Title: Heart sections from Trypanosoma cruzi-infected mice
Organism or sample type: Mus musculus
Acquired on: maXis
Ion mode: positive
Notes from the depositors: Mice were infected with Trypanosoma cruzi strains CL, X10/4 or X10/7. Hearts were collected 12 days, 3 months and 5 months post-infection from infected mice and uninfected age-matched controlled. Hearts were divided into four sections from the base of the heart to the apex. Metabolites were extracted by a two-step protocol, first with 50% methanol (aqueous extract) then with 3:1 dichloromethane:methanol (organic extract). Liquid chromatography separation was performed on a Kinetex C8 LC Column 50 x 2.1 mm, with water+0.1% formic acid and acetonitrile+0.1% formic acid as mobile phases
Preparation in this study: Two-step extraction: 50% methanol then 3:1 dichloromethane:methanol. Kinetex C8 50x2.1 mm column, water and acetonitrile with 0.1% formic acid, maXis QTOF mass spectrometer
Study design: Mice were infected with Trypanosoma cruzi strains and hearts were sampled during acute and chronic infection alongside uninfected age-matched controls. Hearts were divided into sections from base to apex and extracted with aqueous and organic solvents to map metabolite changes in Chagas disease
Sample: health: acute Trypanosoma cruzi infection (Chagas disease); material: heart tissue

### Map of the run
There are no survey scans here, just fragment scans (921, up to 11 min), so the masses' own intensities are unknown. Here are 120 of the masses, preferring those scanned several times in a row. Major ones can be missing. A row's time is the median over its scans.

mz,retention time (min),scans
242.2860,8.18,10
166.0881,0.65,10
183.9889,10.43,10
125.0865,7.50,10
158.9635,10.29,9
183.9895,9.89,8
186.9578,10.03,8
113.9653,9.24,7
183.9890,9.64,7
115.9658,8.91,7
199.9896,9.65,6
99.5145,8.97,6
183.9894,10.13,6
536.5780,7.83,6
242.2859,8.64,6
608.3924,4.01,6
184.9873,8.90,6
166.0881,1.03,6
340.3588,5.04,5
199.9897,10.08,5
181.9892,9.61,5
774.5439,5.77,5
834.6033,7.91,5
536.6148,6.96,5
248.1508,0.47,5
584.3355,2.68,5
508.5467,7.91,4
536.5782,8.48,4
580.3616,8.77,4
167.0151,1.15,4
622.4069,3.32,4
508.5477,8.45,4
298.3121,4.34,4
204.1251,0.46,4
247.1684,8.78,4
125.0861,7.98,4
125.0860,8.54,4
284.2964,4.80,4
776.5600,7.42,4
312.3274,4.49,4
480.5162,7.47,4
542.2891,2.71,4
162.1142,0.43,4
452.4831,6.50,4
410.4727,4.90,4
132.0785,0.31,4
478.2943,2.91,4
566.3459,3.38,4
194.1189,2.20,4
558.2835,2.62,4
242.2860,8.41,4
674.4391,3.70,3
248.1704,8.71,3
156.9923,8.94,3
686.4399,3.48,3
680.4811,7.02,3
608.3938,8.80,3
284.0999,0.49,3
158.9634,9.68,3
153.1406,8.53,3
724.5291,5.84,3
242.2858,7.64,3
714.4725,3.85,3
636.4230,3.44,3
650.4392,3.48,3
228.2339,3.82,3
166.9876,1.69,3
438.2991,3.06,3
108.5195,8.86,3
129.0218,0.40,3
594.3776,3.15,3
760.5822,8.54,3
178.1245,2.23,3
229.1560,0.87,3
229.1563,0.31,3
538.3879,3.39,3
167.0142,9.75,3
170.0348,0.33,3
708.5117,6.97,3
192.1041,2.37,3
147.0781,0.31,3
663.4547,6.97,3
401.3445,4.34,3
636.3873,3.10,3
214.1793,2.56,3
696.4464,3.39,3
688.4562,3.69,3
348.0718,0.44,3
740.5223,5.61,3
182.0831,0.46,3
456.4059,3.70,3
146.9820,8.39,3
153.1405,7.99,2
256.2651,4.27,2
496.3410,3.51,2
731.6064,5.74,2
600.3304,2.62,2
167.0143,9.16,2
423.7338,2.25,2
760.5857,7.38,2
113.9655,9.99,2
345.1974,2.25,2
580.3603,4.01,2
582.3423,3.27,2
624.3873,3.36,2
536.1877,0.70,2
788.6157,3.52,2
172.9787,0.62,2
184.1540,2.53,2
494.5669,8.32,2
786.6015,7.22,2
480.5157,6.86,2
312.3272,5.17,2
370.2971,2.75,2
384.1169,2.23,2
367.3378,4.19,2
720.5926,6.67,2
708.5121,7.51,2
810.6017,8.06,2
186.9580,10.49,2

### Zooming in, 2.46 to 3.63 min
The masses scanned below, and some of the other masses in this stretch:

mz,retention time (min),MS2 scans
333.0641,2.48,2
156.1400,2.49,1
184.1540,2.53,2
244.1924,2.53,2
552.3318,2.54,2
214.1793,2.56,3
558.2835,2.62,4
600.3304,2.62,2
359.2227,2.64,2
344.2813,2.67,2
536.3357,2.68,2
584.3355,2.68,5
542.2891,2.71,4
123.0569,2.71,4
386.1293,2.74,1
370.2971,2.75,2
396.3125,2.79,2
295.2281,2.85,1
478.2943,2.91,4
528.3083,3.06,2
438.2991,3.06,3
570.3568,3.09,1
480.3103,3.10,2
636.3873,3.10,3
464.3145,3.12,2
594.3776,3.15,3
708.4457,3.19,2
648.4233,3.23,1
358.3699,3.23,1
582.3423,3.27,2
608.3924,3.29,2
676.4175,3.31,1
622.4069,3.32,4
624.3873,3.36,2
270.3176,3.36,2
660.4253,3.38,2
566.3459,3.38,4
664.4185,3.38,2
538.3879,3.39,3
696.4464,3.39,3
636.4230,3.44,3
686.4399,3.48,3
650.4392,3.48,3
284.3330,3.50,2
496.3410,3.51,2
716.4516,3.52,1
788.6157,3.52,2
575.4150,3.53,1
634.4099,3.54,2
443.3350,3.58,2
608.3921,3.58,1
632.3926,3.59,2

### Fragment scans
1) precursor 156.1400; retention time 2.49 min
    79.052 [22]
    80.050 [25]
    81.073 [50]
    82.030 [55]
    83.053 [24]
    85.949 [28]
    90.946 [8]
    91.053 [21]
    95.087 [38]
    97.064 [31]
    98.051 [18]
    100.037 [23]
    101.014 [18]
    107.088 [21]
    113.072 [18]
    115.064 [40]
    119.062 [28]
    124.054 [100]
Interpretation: Small ions: 95.087 C7H11+.

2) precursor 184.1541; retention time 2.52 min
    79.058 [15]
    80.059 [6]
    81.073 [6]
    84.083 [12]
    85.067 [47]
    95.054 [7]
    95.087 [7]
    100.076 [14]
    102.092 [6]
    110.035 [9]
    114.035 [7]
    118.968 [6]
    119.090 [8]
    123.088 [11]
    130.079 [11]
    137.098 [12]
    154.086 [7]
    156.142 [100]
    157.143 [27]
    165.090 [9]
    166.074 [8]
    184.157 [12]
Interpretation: No annotation.

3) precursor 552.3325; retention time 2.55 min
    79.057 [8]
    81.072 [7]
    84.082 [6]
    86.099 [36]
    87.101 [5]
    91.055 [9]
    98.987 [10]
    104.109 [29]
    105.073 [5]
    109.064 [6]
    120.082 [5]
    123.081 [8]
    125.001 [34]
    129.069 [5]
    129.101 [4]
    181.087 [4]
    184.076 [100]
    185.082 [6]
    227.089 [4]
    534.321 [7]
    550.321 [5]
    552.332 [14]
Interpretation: Tentatively the lipid PC 18:1;O (C26H50NO9P, [M+H]+). Confidence 0.72.
Annotated peaks: 81.072 = C6H9+ | 84.082 = C5H10N+ | 91.055 = C7H7+ | 104.109 = C5H14NO+ | 109.064 = C7H9O+ | 120.082 = C8H10N+ | 123.081 = C8H11O+ | 534.321 = C26H49NO8P+ | 552.332 = C26H51NO9P+ precursor

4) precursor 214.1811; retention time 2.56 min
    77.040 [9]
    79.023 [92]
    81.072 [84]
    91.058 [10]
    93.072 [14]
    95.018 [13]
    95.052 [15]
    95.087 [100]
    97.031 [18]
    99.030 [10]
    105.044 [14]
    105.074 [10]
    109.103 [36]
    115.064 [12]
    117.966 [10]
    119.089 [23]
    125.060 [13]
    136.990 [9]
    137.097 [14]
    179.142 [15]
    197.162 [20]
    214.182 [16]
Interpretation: Ion formula probably C12H24NO2+. Confidence 0.86.
Annotated peaks: 77.040 = C6H5+ | 81.072 = C6H9+ | 93.072 = C7H9+ | 95.087 = C7H11+ | 109.103 = C8H13+ | 137.097 = C9H13O+ | 214.182 = C12H24NO2+ precursor

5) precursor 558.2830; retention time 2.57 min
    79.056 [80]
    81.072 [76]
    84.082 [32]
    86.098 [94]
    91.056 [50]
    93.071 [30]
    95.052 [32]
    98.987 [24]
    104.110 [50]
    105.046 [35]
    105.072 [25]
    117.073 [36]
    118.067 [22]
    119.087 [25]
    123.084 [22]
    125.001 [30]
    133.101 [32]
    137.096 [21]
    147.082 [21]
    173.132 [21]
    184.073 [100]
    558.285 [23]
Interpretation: Small ions: 119.087 C9H11+, 93.071 C7H9+, 86.098 C5H12N+, 84.082 C5H10N+, 81.072 C6H9+.

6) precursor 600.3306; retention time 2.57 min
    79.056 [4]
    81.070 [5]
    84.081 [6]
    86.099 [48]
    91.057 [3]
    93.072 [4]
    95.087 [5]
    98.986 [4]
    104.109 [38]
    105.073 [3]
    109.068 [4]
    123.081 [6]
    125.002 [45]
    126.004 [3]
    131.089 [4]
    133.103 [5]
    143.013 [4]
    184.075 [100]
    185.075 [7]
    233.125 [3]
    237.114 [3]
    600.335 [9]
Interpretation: Composition C30H51NO9P+; not identified further. Confidence 0.94. Likely class: Glycerophospholipids.
Annotated peaks: 81.070 = C6H9+ | 84.081 = C5H10N+ | 95.087 = C7H11+ | 98.986 = H4O4P+ | 123.081 = C8H11O+ | 133.103 = C10H13+ | 600.335 = C30H51NO9P+ precursor

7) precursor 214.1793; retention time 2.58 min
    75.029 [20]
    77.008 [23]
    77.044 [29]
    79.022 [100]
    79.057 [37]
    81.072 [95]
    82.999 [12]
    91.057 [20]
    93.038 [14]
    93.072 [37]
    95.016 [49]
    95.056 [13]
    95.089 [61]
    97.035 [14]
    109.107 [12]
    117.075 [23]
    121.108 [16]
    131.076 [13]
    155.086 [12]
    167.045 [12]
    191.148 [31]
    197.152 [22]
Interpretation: C12H24NO2+; most likely C12H20O2 as [M+NH4]+. No structure assigned. Some main peaks are unassigned, so the spectrum may be mixed.

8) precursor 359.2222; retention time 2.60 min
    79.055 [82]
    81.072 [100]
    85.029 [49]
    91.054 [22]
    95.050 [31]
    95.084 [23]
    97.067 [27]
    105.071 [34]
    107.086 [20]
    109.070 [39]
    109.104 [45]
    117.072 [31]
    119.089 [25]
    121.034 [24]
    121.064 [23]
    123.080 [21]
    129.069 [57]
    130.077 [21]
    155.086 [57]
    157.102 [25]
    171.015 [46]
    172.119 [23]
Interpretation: C22H31O4+; most likely C22H30O4 as [M+H]+. No structure assigned. Confidence 0.82.
Annotated peaks: 79.055 = C6H7+ | 81.072 = C6H9+ | 85.029 = C4H5O2+ | 91.054 = C7H7+ | 95.050 = C6H7O+ | 105.071 = C8H9+ | 107.086 = C8H11+ | 123.080 = C8H11O+ | 129.069 = C10H9+ | 155.086 = C12H11+ | 157.102 = C12H13+

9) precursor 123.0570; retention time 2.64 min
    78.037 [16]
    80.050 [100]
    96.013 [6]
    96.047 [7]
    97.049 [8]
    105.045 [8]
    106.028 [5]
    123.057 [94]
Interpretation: Precursor loses CH3NO to 78.037. Small ions: 80.050 C5H6N+.

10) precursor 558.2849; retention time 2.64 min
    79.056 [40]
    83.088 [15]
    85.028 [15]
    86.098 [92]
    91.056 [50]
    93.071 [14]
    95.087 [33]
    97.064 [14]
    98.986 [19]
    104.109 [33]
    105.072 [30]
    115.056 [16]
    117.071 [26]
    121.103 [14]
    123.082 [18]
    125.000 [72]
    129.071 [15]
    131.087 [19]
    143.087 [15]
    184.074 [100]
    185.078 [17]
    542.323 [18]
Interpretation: Small ions: 143.087 C11H11+, 131.087 C10H11+, 129.071 C10H9+, 123.082 C8H11O+, 121.103 C9H13+, 117.071 C9H9+, 95.087 C7H11+, 93.071 C7H9+, 86.098 C5H12N+, 79.056 C6H7+. Tentative formulas, best first: C27H45NO9P+, score 0.13.

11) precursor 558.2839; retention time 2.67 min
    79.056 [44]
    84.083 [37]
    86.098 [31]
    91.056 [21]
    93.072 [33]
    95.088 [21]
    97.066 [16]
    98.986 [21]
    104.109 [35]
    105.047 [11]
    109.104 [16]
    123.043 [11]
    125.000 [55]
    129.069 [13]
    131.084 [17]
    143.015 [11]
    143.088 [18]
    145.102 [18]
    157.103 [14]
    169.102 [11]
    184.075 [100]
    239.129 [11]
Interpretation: Small ions: 145.102 C11H13+, 97.066 C6H9O+, 93.072 C7H9+, 86.098 C5H12N+.

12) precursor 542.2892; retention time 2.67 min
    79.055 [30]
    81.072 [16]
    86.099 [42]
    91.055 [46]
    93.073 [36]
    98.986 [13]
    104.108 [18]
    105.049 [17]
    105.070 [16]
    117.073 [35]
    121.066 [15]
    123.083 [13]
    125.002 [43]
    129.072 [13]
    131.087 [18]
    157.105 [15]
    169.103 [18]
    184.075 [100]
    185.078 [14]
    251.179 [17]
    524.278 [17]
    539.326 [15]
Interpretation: Precursor loses H2O to 524.278. Small ions: 131.087 C10H11+, 104.108 C5H14NO+, 91.055 C7H7+, 79.055 C6H7+. Tentative formulas, best first: C26H44N3O7S+, score 0.18.

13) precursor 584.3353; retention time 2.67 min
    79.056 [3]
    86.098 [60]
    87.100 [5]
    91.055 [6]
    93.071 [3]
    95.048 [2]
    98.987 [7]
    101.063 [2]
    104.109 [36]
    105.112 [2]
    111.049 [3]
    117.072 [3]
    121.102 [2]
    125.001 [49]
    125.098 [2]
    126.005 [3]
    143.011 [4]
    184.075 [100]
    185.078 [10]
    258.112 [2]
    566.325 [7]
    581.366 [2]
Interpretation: Tentatively the lipid LPC 22:6;O (C30H50NO8P, [M+H]+). Confidence 0.58.
Annotated peaks: 86.098 = C5H12N+ | 91.055 = C7H7+ | 104.109 = C5H14NO+ | 143.011 = C2H8O5P+ | 184.075 = C5H15NO4P+ | 566.325 = C30H49NO7P+

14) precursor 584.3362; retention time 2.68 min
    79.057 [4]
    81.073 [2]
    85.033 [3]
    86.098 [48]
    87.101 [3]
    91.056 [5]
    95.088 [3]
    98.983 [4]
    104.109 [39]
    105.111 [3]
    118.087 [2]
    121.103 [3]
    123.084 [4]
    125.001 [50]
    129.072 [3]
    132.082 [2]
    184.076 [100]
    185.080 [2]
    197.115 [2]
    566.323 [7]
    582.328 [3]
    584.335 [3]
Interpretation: Tentatively the lipid LPC 22:6;O (C30H50NO8P, [M+H]+). Confidence 0.58.
Annotated peaks: 86.098 = C5H12N+ | 104.109 = C5H14NO+ | 566.323 = C30H49NO7P+

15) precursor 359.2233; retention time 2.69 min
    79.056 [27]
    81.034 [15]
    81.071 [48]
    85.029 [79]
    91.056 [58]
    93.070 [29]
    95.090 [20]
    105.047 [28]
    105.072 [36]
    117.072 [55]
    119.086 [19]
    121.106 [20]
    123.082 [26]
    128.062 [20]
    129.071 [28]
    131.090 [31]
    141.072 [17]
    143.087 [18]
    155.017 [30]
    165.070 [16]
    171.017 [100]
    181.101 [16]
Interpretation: Small ions: 143.087 C11H11+, 129.071 C10H9+, 119.086 C9H11+, 93.070 C7H9+, 91.056 C7H7+, 85.029 C4H5O2+, 81.071 C6H9+.

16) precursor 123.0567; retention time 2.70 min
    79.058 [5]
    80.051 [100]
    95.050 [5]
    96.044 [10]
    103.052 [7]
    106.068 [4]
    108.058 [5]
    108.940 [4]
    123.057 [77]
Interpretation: Precursor loses HNCO to 80.051. Small ions: 80.051 C5H6N+.

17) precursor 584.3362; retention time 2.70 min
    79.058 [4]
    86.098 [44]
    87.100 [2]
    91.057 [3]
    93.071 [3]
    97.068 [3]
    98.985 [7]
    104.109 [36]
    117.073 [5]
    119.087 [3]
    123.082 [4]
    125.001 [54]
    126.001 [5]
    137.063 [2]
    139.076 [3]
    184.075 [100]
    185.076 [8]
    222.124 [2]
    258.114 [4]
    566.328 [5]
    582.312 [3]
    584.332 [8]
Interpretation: Tentatively the lipid LPC 22:6;O (C30H50NO8P, [M+H]+). Confidence 0.57.
Annotated peaks: 86.098 = C5H12N+ | 98.985 = H4O4P+ | 123.082 = C8H11O+ | 184.075 = C5H15NO4P+ | 566.328 = C30H49NO7P+ | 584.332 = C30H51NO8P+ precursor

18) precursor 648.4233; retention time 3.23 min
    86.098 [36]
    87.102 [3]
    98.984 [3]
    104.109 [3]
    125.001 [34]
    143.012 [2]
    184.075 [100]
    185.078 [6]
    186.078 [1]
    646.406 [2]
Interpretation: Ion formula probably C33H63NO9P+.
Annotated peaks: 86.098 = C5H12N+

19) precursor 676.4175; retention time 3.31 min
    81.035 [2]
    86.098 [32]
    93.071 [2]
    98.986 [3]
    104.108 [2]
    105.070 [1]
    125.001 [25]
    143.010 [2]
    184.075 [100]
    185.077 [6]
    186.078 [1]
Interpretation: Tentatively the lipid PC 26:3;O2 (C34H62NO10P, [M+H]+). Confidence 0.66.
Annotated peaks: 86.098 = C5H12N+ | 184.075 = C5H15NO4P+

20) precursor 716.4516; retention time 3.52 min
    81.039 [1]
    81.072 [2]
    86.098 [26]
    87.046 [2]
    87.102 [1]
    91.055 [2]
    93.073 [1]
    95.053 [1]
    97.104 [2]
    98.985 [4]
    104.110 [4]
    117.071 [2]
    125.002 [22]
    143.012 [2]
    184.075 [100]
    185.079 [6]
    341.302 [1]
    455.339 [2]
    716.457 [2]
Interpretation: Ion formula probably C35H68NNaO10P+. This ion alone may not settle the call. Confidence 0.80.

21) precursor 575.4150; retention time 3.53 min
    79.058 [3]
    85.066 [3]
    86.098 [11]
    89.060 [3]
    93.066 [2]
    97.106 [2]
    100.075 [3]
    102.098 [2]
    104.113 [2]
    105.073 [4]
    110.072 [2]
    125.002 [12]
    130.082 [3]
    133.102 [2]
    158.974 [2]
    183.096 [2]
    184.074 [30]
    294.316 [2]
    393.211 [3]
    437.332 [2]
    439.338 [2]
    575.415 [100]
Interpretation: Small ions: 89.060 C4H9O2+, 86.098 C5H12N+.

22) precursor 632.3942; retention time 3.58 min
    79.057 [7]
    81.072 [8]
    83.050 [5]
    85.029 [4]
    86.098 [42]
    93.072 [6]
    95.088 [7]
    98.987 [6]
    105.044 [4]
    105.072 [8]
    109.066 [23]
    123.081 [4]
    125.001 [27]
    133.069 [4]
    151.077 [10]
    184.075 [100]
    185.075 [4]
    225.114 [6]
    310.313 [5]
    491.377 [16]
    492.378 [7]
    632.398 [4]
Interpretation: Ion formula probably C32H59NO9P+. Confidence 0.76. Likely class: Glycerophospholipids.
Annotated peaks: 83.050 = C5H7O+ | 85.029 = C4H5O2+ | 93.072 = C7H9+ | 105.072 = C8H9+ | 109.066 = C7H9O+ | 123.081 = C8H11O+ | 151.077 = C9H11O2+ | 225.114 = C12H17O4+ | 310.313 = C20H40NO+ | 491.377 = C30H51O5+ | 632.398 = C32H59NO9P+ precursor

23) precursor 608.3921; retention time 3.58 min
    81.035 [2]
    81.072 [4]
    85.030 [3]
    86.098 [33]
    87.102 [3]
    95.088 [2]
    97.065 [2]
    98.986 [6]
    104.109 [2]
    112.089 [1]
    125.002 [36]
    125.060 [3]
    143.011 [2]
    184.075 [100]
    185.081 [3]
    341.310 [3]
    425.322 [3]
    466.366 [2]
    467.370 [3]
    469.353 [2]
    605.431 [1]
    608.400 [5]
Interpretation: Tentatively the lipid PC 22:1;O (C30H58NO9P, [M+H]+). Confidence 0.63.
Annotated peaks: 86.098 = C5H12N+ | 98.986 = H4O4P+ | 184.075 = C5H15NO4P+ | 608.400 = C30H59NO9P+ precursor

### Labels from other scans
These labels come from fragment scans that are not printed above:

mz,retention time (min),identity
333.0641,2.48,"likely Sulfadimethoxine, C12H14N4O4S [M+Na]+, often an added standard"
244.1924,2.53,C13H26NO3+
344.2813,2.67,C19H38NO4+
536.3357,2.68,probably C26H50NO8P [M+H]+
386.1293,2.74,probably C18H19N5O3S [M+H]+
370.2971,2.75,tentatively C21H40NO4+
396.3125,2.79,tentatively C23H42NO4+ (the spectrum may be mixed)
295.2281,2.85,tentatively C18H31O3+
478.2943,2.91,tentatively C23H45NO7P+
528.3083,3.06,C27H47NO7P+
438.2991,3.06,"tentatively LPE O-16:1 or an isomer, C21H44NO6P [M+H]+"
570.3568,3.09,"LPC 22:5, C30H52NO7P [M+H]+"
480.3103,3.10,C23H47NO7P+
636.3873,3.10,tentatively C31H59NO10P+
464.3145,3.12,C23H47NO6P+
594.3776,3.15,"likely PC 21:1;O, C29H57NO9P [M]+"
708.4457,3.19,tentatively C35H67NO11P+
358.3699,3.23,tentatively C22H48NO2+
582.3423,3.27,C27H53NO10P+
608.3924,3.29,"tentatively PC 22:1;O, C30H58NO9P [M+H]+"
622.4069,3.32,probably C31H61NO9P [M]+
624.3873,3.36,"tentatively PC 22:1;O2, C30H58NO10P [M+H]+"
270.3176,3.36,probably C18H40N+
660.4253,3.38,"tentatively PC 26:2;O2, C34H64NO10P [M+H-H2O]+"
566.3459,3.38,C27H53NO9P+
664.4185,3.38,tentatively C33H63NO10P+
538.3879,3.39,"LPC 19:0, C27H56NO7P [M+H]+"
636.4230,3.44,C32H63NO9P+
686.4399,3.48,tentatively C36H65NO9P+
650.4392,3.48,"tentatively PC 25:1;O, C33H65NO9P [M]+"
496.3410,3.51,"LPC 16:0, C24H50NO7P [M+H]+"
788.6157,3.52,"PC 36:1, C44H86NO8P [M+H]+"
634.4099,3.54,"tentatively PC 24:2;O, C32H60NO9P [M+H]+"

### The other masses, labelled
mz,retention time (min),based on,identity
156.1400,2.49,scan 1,unlabelled
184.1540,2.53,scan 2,unlabelled
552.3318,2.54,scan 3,"tentatively PC 18:1;O, C26H50NO9P [M+H]+"
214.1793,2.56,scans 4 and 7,probably C12H20O2 [M+NH4]+ (the spectrum may be mixed)
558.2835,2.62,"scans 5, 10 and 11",unlabelled
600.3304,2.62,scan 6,C30H51NO9P+
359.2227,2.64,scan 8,probably C22H30O4 [M+H]+
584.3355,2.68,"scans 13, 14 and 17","tentatively LPC 22:6;O, C30H50NO8P [M+H]+"
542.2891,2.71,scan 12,unlabelled
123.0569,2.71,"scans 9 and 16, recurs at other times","unlabelled (perhaps background, or a peak's tail)"
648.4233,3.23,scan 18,tentatively C33H63NO9P+
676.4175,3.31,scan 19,"tentatively PC 26:3;O2, C34H62NO10P [M+H]+"
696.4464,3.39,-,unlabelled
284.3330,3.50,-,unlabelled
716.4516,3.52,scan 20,tentatively C35H68NNaO10P+
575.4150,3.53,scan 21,unlabelled
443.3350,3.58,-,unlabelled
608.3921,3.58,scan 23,"tentatively PC 22:1;O, C30H58NO9P [M+H]+"
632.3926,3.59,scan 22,tentatively C32H59NO9P+